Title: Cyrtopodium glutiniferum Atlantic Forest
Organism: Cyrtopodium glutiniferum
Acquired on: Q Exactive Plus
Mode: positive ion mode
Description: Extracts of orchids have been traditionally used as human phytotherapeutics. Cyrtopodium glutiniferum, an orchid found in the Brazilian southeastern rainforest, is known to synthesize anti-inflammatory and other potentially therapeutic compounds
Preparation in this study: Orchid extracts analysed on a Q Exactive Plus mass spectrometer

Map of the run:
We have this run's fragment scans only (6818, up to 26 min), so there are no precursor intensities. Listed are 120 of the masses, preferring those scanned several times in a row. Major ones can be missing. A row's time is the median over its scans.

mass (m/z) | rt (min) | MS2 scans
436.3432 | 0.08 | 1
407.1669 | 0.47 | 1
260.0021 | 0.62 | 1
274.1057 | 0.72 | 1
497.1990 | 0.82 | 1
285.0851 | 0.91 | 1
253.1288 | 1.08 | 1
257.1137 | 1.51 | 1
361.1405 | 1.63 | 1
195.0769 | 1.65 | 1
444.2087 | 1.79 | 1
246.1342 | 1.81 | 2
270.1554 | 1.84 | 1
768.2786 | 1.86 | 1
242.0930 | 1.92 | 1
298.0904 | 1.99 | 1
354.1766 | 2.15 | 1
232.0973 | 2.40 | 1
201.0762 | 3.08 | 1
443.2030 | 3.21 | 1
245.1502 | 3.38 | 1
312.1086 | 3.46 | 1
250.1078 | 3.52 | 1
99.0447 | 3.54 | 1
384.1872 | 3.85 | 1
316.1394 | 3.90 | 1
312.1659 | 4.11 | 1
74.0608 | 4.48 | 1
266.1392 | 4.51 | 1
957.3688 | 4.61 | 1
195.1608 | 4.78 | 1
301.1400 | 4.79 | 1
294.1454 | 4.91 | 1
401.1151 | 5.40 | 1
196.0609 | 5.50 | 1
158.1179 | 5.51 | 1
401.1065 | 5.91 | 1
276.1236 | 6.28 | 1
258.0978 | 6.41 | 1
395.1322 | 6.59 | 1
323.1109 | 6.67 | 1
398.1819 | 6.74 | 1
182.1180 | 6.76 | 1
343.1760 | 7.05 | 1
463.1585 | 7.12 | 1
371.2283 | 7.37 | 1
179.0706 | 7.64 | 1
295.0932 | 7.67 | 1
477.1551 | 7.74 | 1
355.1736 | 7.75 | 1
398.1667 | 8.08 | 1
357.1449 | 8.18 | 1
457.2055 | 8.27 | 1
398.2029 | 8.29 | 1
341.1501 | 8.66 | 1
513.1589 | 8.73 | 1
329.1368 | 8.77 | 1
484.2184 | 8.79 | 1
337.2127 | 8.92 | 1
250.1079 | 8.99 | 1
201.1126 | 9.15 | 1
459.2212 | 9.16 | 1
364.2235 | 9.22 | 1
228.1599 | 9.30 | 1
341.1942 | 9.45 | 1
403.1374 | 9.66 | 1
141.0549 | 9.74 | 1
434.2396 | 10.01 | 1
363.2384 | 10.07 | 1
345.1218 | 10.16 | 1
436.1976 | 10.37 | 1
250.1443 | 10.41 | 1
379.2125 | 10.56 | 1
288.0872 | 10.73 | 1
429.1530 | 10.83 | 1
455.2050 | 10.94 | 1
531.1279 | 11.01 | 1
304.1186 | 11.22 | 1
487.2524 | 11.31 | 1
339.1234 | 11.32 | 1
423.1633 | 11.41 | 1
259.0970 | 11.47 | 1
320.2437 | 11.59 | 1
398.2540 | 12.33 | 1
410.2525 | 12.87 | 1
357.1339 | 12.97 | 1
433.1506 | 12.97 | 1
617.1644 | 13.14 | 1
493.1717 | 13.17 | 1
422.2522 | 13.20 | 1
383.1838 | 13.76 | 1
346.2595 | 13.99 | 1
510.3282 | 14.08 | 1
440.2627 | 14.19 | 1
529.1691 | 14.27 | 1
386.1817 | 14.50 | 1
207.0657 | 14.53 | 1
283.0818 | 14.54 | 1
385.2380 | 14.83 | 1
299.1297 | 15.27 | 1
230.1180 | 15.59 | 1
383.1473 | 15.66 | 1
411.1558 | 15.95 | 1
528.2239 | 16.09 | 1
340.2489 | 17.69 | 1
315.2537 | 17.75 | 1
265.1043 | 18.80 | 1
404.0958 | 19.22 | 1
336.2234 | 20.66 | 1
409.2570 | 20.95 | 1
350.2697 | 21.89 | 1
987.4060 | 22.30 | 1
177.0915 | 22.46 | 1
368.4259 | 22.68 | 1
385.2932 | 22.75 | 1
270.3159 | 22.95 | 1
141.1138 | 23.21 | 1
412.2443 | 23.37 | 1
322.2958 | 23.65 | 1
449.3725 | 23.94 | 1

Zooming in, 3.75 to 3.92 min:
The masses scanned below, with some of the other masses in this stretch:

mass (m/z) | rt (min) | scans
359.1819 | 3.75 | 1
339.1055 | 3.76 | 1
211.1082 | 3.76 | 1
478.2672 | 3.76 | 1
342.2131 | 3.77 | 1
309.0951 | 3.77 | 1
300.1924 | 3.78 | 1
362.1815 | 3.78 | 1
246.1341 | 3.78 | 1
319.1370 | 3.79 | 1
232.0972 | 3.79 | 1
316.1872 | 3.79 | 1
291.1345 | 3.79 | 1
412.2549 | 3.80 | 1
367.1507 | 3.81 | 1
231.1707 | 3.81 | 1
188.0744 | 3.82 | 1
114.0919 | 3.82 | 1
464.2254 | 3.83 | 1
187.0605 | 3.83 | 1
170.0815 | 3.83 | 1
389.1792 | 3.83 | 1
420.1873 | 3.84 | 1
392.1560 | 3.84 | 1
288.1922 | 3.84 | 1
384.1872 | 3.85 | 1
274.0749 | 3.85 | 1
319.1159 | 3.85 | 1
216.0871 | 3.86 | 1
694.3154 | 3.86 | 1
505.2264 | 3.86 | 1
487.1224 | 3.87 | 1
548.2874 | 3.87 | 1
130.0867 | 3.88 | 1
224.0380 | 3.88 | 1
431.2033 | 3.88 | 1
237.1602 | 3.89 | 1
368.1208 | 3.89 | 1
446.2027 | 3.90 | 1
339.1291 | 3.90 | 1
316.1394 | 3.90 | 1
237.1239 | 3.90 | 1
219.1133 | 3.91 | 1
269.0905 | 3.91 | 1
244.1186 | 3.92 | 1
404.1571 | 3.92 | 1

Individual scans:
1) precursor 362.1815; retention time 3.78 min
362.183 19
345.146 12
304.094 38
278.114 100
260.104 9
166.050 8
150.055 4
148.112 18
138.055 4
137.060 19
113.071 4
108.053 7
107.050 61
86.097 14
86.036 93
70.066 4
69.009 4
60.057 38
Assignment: Small ions: 148.112 C10H14N+, 107.050 C7H7O+, 86.097 C5H12N+.

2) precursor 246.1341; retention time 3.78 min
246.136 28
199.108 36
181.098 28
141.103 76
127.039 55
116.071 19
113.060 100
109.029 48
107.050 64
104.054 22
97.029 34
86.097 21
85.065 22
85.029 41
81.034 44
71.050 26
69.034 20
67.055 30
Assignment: The ion is C11H20NO5+. Another ion of the same compound would help confirm this. Confidence 0.92.
Peak formulas, by exact mass:
246.136 = C11H20NO5+ (precursor)
127.039 = C6H7O3+ loss of C5H13NO2
116.071 = C5H10NO2+ loss of C6H10O3
113.060 = C6H9O2+ loss of C5H11NO3
109.029 = C6H5O2+
107.050 = C7H7O+
97.029 = C5H5O2+ loss of C6H15NO3
86.097 = C5H12N+ loss of C6H8O5
85.065 = C5H9O+ loss of C6H11NO4
85.029 = C4H5O2+ loss of C7H15NO3
81.034 = C5H5O+ loss of C6H15NO4
71.050 = C4H7O+ loss of C7H13NO4
69.034 = C4H5O+ loss of C7H15NO4
67.055 = C5H7+ loss of C6H13NO5

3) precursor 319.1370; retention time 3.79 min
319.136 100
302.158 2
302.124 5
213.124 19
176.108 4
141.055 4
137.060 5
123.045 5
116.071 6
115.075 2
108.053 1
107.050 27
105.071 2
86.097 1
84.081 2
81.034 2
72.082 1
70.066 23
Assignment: Small ions: 123.045 C7H7O2+, 116.071 C5H10NO2+, 107.050 C7H7O+, 105.071 C8H9+, 86.097 C5H12N+, 84.081 C5H10N+, 81.034 C5H5O+, 70.066 C4H8N+.

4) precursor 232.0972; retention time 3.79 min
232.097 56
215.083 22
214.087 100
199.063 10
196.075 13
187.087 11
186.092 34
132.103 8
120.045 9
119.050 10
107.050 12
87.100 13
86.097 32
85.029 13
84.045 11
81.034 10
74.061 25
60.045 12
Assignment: C13H14NO3+; most likely C13H13NO3 as [M+H]+. No structure assigned. Confidence 0.70.
Peak formulas, by exact mass:
232.097 = C13H14NO3+ (precursor)
214.087 = C13H12NO2+ loss of H2O
199.063 = C12H9NO2+•
186.092 = C12H12NO+ loss of CH2O2
120.045 = C7H6NO+ loss of C6H8O2
119.050 = C8H7O+ loss of C5H7NO2
107.050 = C7H7O+ loss of C6H7NO2
85.029 = C4H5O2+ loss of C9H9NO
84.045 = C4H6NO+ loss of C9H8O2
81.034 = C5H5O+ loss of C8H9NO2
74.061 = C3H8NO+ loss of C10H6O2
60.045 = C2H6NO+ loss of C11H8O2

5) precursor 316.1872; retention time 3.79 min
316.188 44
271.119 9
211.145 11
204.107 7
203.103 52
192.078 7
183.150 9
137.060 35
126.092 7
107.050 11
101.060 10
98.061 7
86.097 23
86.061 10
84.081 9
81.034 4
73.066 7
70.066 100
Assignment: C14H26N3O5+; most likely C14H25N3O5 as [M+H]+. No structure assigned. Confidence 1.00.
Peak formulas, by exact mass:
316.188 = C14H26N3O5+ (precursor)
211.145 = C11H19N2O2+ loss of C3H7NO3
203.103 = C8H15N2O4+ loss of C6H11NO
183.150 = C10H19N2O+ loss of C4H7NO4
137.060 = C8H9O2+ loss of C6H17N3O3
126.092 = C7H12NO+ loss of C7H14N2O4
107.050 = C7H7O+
101.060 = C5H9O2+
98.061 = C5H8NO+
86.097 = C5H12N+
86.061 = C4H8NO+
84.081 = C5H10N+
73.066 = C4H9O+
70.066 = C4H8N+

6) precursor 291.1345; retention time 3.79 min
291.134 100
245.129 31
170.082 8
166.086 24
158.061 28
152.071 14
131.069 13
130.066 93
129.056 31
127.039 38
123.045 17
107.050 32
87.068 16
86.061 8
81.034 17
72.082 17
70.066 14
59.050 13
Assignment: The ion is C15H19N2O4+. Confidence 0.99.
Peak formulas, by exact mass:
291.134 = C15H19N2O4+ (precursor)
245.129 = C14H17N2O2+ loss of CH2O2
170.082 = C8H12NO3+ loss of C7H7NO
166.086 = C9H12NO2+ loss of C6H7NO2
158.061 = C10H8NO+ loss of C5H11NO3
152.071 = C8H10NO2+ loss of C7H9NO2
130.066 = C9H8N+ loss of C6H11NO4
129.056 = C6H9O3+ loss of C9H10N2O
127.039 = C6H7O3+ loss of C9H12N2O
123.045 = C7H7O2+ loss of C8H12N2O2
107.050 = C7H7O+ loss of C8H12N2O3
86.061 = C4H8NO+
81.034 = C5H5O+
72.082 = C4H10N+
70.066 = C4H8N+
59.050 = C3H7O+

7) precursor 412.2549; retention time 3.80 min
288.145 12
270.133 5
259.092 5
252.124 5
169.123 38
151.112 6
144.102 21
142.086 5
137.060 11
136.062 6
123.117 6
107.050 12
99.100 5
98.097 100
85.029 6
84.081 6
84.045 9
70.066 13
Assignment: Candidate ion formulas, none certain: C18H38NO9+ 0.67. Assuming C18H38NO9+: assigned ions: 169.123 C10H17O2+, 151.112 C10H15O+, 137.060 C8H9O2+, 123.117 C9H15+, 107.050 C7H7O+, 85.029 C4H5O2+.

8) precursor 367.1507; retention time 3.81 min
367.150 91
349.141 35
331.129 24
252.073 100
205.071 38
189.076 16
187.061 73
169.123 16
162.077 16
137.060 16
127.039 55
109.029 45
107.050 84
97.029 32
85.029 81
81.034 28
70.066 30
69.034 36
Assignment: Losses from the precursor: H2O to 349.141. Small ions: 162.077 C6H12NO4+, 127.039 C6H7O3+, 109.029 C6H5O2+, 107.050 C7H7O+, 97.029 C5H5O2+, 85.029 C4H5O2+, 81.034 C5H5O+, 70.066 C4H8N+, 69.034 C4H5O+.

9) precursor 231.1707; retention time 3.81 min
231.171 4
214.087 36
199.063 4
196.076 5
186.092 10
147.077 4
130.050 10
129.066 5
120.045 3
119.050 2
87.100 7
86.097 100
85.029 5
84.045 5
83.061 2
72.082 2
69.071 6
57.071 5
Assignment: C11H23N2O3+; most likely C11H22N2O3 as [M+H]+. No structure assigned. Confidence 0.97. Class: Carboxylic acids and derivatives.
Peak formulas, by exact mass:
231.171 = C11H23N2O3+ (precursor)
147.077 = C5H11N2O3+ loss of C6H12
130.050 = C5H8NO3+ loss of C6H15N
129.066 = C5H9N2O2+ loss of C6H14O
86.097 = C5H12N+ loss of C6H11NO3
85.029 = C4H5O2+ loss of C7H18N2O
84.045 = C4H6NO+ loss of C7H17NO2
69.071 = C5H9+ loss of C6H14N2O3
57.071 = C4H9+ loss of C7H14N2O3

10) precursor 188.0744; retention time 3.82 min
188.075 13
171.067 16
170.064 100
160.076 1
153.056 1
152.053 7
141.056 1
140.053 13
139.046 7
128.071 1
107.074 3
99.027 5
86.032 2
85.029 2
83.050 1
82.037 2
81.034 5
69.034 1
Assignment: The ion is C8H14NO2S+. Confidence 1.00. Class: Azoles.
Peak formulas, by exact mass:
188.075 = C8H14NO2S+ (precursor)
170.064 = C8H12NOS+ loss of H2O
152.053 = C8H10NS+ loss of 2 H2O
140.053 = C7H10NS+ loss of CH4O2
99.027 = C5H7S+ loss of C3H7NO2
81.034 = C5H5O+ loss of C3H9NOS

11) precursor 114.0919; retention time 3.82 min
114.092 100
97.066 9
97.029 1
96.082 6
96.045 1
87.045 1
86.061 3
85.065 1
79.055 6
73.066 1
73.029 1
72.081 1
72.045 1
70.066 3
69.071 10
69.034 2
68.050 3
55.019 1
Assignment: The ion is C6H12NO+. Confidence 1.00.
Peak formulas, by exact mass:
114.092 = C6H12NO+ (precursor)
97.066 = C6H9O+ loss of NH3
96.082 = C6H10N+ loss of H2O
86.061 = C4H8NO+ loss of C2H4
85.065 = C5H9O+ loss of CH3N
79.055 = C6H7+ loss of H2O + NH3
73.066 = C4H9O+ loss of C2H3N
72.081 = C4H10N+ loss of C2H2O
72.045 = C3H6NO+ loss of C3H6
70.066 = C4H8N+ loss of C2H4O
69.071 = C5H9+ loss of CH3NO
69.034 = C4H5O+ loss of C2H7N
68.050 = C4H6N+ loss of C2H6O
55.019 = C3H3O+ loss of C3H9N

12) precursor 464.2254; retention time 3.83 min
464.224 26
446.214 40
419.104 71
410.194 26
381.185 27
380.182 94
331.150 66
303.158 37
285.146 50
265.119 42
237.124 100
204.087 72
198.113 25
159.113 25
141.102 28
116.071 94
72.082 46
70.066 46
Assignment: C19H34N3O10+; most likely C19H33N3O10 as [M+H]+. No structure assigned. Confidence 0.75.
Possible structures for C19H33N3O10 [M+H]+ (probability):
CC(C)C(NC(=O)C(CO)NCC(=O)C(O)C(O)C(O)CO)C(=O)N1CCCC1C(=O)O (in silico), p=0.10
not listed, p=0.90
Peak formulas, by exact mass:
464.224 = C19H34N3O10+ (precursor)
410.194 = C19H28N3O7+ loss of 3 H2O
285.146 = C13H21N2O5+ loss of C6H13NO5
237.124 = C12H17N2O3+
204.087 = C8H14NO5+
198.113 = C10H16NO3+
159.113 = C7H15N2O2+
141.102 = C7H13N2O+
116.071 = C5H10NO2+
72.082 = C4H10N+
70.066 = C4H8N+

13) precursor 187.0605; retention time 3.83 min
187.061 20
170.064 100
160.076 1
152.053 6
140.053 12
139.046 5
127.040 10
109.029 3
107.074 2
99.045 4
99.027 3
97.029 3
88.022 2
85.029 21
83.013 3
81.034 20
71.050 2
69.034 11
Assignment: The ion is C8H11O5+. This scan alone may not settle the call. Some main peaks are unassigned, so the spectrum may be mixed.

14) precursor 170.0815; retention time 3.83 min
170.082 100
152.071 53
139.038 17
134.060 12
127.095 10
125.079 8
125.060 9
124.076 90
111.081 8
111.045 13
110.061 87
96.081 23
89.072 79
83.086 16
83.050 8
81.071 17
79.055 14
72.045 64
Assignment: The ion is C8H12NO3+. Confidence 0.99.
Peak formulas, by exact mass:
170.082 = C8H12NO3+ (precursor)
152.071 = C8H10NO2+ loss of H2O
134.060 = C8H8NO+ loss of 2 H2O
125.060 = C7H9O2+ loss of CH3NO
124.076 = C7H10NO+ loss of CH2O2
111.081 = C7H11O+ loss of CHNO2
111.045 = C6H7O2+ loss of C2H5NO
110.061 = C6H8NO+ loss of C2H4O2
96.081 = C6H10N+ loss of C2H2O3
83.086 = C6H11+ loss of C2HNO3
83.050 = C5H7O+ loss of C3H5NO2
81.071 = C6H9+ loss of C2H3NO3
79.055 = C6H7+ loss of C2H5NO3
72.045 = C3H6NO+ loss of C5H6O2

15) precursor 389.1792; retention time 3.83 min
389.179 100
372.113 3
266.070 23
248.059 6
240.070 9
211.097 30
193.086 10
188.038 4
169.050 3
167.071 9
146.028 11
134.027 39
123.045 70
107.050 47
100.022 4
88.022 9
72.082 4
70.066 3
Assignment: Small ions: 123.045 C7H7O2+, 107.050 C7H7O+, 72.082 C4H10N+.

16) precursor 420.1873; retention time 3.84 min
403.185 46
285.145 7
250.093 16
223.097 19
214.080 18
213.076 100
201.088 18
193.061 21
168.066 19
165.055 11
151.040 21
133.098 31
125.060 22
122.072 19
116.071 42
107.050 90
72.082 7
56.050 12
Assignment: Best ion formula, uncertain: C18H30NO10+. Confidence 0.59.
Peak formulas, by exact mass:
403.185 = C18H29NO9+•
250.093 = C9H16NO7+ loss of C9H14O3
223.097 = C12H15O4+ loss of C6H15NO6
213.076 = C10H13O5+
168.066 = C8H10NO3+
165.055 = C9H9O3+
151.040 = C8H7O3+
125.060 = C7H9O2+
107.050 = C7H7O+

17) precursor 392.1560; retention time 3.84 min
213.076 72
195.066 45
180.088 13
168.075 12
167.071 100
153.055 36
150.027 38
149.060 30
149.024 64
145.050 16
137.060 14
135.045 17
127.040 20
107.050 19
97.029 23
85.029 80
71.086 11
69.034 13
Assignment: C16H26NO10+; most likely C16H22O10 as [M+NH4]+. No structure assigned. Confidence 0.97.
Peak formulas, by exact mass:
213.076 = C10H13O5+ loss of C6H13NO5
195.066 = C10H11O4+ loss of C6H15NO6
180.088 = C6H14NO5+
167.071 = C9H11O3+
153.055 = C8H9O3+
149.060 = C9H9O2+
149.024 = C8H5O3+
145.050 = C6H9O4+
137.060 = C8H9O2+
135.045 = C8H7O2+
127.040 = C6H7O3+
107.050 = C7H7O+
97.029 = C5H5O2+
85.029 = C4H5O2+
71.086 = C5H11+
69.034 = C4H5O+

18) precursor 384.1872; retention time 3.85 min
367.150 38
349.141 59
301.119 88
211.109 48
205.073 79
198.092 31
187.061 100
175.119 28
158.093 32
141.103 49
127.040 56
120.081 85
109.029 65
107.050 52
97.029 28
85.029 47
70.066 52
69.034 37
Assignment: Best ion formula, uncertain: C15H30NO10+. Confidence 0.89.
Peak formulas, by exact mass:
198.092 = C13H12NO+
187.061 = C8H11O5+
127.040 = C6H7O3+
109.029 = C6H5O2+
107.050 = C7H7O+
97.029 = C5H5O2+
85.029 = C4H5O2+
69.034 = C4H5O+

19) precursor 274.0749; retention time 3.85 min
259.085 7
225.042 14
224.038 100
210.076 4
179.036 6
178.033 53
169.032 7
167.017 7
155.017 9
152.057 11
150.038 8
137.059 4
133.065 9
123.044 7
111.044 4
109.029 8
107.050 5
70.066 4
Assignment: Best ion formula, uncertain: C11H16NO5S+. Confidence 0.61.
Peak formulas, by exact mass:
224.038 = C10H10NO3S+
210.076 = C10H12NO4+ loss of CH4OS
178.033 = C9H8NOS+
169.032 = C8H9O2S+ loss of C3H7NO3
167.017 = C8H7O2S+ loss of C3H9NO3
155.017 = C7H7O2S+ loss of C4H9NO3
152.057 = C4H10NO5+ loss of C7H6S
150.038 = C8H8NS+ loss of C3H8O5
133.065 = C9H9O+ loss of C2H7NO4S
123.044 = C7H7O2+ loss of C4H9NO3S
111.044 = C6H7O2+ loss of C5H9NO3S
109.029 = C6H5O2+ loss of C5H11NO3S
107.050 = C7H7O+ loss of C4H9NO4S
70.066 = C4H8N+

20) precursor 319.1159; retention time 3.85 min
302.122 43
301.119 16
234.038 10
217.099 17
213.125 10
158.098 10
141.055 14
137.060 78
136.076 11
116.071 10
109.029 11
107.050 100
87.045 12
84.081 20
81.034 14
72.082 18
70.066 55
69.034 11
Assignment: Small ions: 141.055 C7H9O3+, 109.029 C6H5O2+, 107.050 C7H7O+, 87.045 C4H7O2+, 84.081 C5H10N+, 81.034 C5H5O+, 70.066 C4H8N+, 69.034 C4H5O+.

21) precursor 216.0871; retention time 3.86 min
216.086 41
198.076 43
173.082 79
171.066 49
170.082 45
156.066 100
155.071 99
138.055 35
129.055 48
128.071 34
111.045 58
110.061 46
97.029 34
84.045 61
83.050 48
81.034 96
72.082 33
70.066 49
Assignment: The ion is C9H14NO5+. Confidence 0.99.
Peak formulas, by exact mass:
216.086 = C9H14NO5+ (precursor)
198.076 = C9H12NO4+ loss of H2O
173.082 = C8H13O4+ loss of HNCO
171.066 = C8H11O4+ loss of CH3NO
170.082 = C8H12NO3+ loss of CH2O2
156.066 = C7H10NO3+ loss of C2H4O2
155.071 = C8H11O3+ loss of CH3NO2
138.055 = C7H8NO2+ loss of C2H6O3
129.055 = C6H9O3+ loss of C3H5NO2
128.071 = C6H10NO2+ loss of C3H4O3
111.045 = C6H7O2+ loss of C3H7NO3
110.061 = C6H8NO+ loss of C3H6O4
97.029 = C5H5O2+ loss of C4H9NO3
84.045 = C4H6NO+ loss of C5H8O4
83.050 = C5H7O+ loss of C4H7NO4
81.034 = C5H5O+ loss of C4H9NO4
72.082 = C4H10N+ loss of C5H4O5
70.066 = C4H8N+ loss of C5H6O5

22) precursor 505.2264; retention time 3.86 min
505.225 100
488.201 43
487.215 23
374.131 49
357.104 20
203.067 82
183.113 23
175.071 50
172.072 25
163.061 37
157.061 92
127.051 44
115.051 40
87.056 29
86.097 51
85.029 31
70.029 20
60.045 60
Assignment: C19H33N6O10+; most likely C19H32N6O10 as [M+H]+. No structure assigned. Confidence 1.00. Class: Polypeptides.
Peak formulas, by exact mass:
505.225 = C19H33N6O10+ (precursor)
488.201 = C19H30N5O10+ loss of NH3
203.067 = C7H11N2O5+
183.113 = C9H15N2O2+
175.071 = C6H11N2O4+
172.072 = C6H10N3O3+
163.061 = C6H11O5+
157.061 = C6H9N2O3+
127.051 = C5H7N2O2+
115.051 = C4H7N2O2+
87.056 = C3H7N2O+
86.097 = C5H12N+
85.029 = C4H5O2+
70.029 = C3H4NO+
60.045 = C2H6NO+

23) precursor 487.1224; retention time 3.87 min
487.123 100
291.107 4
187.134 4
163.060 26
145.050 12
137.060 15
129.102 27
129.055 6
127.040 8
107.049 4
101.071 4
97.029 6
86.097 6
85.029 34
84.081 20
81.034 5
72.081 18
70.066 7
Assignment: Small ions: 145.050 C6H9O4+, 129.055 C6H9O3+, 127.040 C6H7O3+, 107.049 C7H7O+, 101.071 C4H9N2O+, 97.029 C5H5O2+, 86.097 C5H12N+, 85.029 C4H5O2+, 84.081 C5H10N+, 81.034 C5H5O+, 72.081 C4H10N+, 70.066 C4H8N+.

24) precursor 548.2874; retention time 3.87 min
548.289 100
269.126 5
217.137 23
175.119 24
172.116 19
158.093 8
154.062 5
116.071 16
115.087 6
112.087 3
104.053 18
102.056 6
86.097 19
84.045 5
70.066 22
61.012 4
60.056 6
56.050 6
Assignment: C22H42N7O7S+; most likely C22H41N7O7S as [M+H]+. No structure assigned. Confidence 0.99. Class: Polypeptides.
Peak formulas, by exact mass:
548.289 = C22H42N7O7S+ (precursor)
269.126 = C11H17N4O4+
217.137 = C10H21N2OS+
175.119 = C6H15N4O2+
172.116 = C9H18NS+
158.093 = C6H12N3O2+
154.062 = C6H8N3O2+
116.071 = C5H10NO2+
115.087 = C5H11N2O+
112.087 = C5H10N3+
104.053 = C4H10NS+
102.056 = C4H8NO2+
86.097 = C5H12N+
84.045 = C4H6NO+
70.066 = C4H8N+
61.012 = C2H5S+
56.050 = C3H6N+

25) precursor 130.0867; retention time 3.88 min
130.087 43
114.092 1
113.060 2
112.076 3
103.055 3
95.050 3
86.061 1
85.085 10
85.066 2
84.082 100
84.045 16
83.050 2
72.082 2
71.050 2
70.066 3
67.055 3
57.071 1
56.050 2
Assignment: The ion is C6H12NO2+. Confidence 1.00. Class: Carboxylic acids and derivatives.
Peak formulas, by exact mass:
130.087 = C6H12NO2+ (precursor)
84.082 = C5H10N+ loss of CH2O2
84.045 = C4H6NO+ loss of C2H6O

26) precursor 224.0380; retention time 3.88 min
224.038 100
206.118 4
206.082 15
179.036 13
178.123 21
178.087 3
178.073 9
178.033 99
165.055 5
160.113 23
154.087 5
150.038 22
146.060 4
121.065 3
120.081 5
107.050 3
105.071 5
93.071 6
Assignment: C10H10NO3S+; most likely C10H9NO3S as [M+H]+. No structure assigned. Confidence 0.78.
Peak formulas, by exact mass:
224.038 = C10H10NO3S+ (precursor)
178.033 = C9H8NOS+ loss of CH2O2
165.055 = C9H9O3+ loss of CHNS
150.038 = C8H8NS+ loss of C2H2O3
146.060 = C9H8NO+ loss of CH2O2S
120.081 = C8H10N+ loss of C2O3S
105.071 = C8H9+ loss of C2HNO3S
93.071 = C7H9+ loss of C3HNO3S

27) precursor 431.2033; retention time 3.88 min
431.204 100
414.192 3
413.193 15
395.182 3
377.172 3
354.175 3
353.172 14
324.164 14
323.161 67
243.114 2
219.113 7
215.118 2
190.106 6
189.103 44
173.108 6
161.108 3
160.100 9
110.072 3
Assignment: Best ion formula, uncertain: C19H31N2O9+. Confidence 0.59.
Peak formulas, by exact mass:
431.204 = C19H31N2O9+ (precursor)
377.172 = C19H25N2O6+ loss of 3 H2O
353.172 = C17H25N2O6+ loss of C2H6O3
323.161 = C16H23N2O5+ loss of C3H8O4
219.113 = C12H15N2O2+
189.103 = C11H13N2O+
173.108 = C11H13N2+
161.108 = C10H13N2+
160.100 = C10H12N2+•

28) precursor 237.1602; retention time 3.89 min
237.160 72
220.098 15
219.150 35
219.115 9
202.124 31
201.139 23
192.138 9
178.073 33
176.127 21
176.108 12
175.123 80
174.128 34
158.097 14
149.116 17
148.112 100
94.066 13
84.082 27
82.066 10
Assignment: Best ion formula, uncertain: C13H21N2O2+. Confidence 0.79.
Possible structures for C13H20N2O2 [M+H]+ (probability):
NCCCCCNC(=O)C(O)c1ccccc1 (in silico), p=0.10
not listed, p=0.90
Peak formulas, by exact mass:
237.160 = C13H21N2O2+ (precursor)
219.150 = C13H19N2O+ loss of H2O
202.124 = C13H16NO+ loss of H2O + NH3
201.139 = C13H17N2+ loss of 2 H2O
176.108 = C11H14NO+ loss of C2H7NO
175.123 = C11H15N2+ loss of C2H6O2
174.128 = C12H16N+ loss of CH5NO2
158.097 = C11H12N+
148.112 = C10H14N+ loss of C3H7NO2
94.066 = C6H8N+ loss of C7H13NO2
84.082 = C5H10N+ loss of C8H11NO2
82.066 = C5H8N+ loss of C8H13NO2

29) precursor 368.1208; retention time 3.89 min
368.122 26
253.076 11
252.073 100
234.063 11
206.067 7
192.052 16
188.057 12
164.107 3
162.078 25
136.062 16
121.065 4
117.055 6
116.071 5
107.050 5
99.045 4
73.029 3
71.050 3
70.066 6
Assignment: C14H18N5O7+; most likely C14H17N5O7 as [M+H]+. No structure assigned. Confidence 0.98. Class: Purine nucleosides.
Possible structures for C14H17N5O7 [M+H]+ (probability):
O=C(O)CC(Nc1ncnc2c1ncn2C1CC(O)C(CO)O1)C(=O)O (in silico), p=0.21
not listed, p=0.79
Peak formulas, by exact mass:
368.122 = C14H18N5O7+ (precursor)
252.073 = C9H10N5O4+ loss of C5H8O3
206.067 = C7H12NO6+ loss of C7H6N4O
136.062 = C5H6N5+
121.065 = C8H9O+
117.055 = C5H9O3+
116.071 = C5H10NO2+
107.050 = C7H7O+
99.045 = C5H7O2+
70.066 = C4H8N+

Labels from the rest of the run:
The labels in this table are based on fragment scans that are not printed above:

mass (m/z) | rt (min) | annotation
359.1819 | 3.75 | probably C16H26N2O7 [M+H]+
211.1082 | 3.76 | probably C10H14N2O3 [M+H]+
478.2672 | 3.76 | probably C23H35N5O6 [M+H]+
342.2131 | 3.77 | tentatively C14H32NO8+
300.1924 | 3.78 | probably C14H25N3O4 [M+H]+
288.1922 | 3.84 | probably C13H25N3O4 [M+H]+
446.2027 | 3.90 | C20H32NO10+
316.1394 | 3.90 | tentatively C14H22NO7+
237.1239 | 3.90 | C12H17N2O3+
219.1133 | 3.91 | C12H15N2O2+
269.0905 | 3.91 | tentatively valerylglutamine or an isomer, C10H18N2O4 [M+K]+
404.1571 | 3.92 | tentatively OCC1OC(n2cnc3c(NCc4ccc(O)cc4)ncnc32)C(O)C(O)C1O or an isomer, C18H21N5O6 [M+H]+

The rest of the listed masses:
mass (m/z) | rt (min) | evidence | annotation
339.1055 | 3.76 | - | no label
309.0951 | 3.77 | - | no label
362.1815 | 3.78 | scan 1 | no label
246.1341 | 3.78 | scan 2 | probably C11H20NO5+
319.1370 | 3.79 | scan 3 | no label
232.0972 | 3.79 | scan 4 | probably C13H13NO3 [M+H]+
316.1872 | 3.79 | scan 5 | probably C14H25N3O5 [M+H]+
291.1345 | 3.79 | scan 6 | C15H19N2O4+
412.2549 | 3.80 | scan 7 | no label
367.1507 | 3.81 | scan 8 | no label
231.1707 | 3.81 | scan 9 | probably C11H22N2O3 [M+H]+
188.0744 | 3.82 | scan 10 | C8H14NO2S+
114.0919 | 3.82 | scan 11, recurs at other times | C6H12NO+ (perhaps background, or a peak's tail)
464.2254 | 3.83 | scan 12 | probably C19H33N3O10 [M+H]+
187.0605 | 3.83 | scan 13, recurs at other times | probably C8H11O5+ (the spectrum may be mixed) (perhaps background, or a peak's tail)
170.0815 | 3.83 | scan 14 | C8H12NO3+
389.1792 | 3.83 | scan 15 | no label
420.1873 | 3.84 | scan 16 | tentatively C18H30NO10+
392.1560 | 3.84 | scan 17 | probably C16H22O10 [M+NH4]+
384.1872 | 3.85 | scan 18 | tentatively C15H30NO10+
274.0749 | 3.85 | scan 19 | tentatively C11H16NO5S+
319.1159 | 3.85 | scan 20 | no label
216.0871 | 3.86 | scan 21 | C9H14NO5+
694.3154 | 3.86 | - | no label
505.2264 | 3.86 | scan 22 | probably C19H32N6O10 [M+H]+
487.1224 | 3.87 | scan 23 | no label
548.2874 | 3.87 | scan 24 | probably C22H41N7O7S [M+H]+
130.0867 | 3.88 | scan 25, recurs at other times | C6H12NO2+ (perhaps background, or a peak's tail)
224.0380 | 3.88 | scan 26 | probably C10H9NO3S [M+H]+
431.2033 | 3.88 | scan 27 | tentatively C19H31N2O9+
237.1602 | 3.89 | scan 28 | tentatively C13H21N2O2+
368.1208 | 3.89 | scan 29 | probably C14H17N5O7 [M+H]+
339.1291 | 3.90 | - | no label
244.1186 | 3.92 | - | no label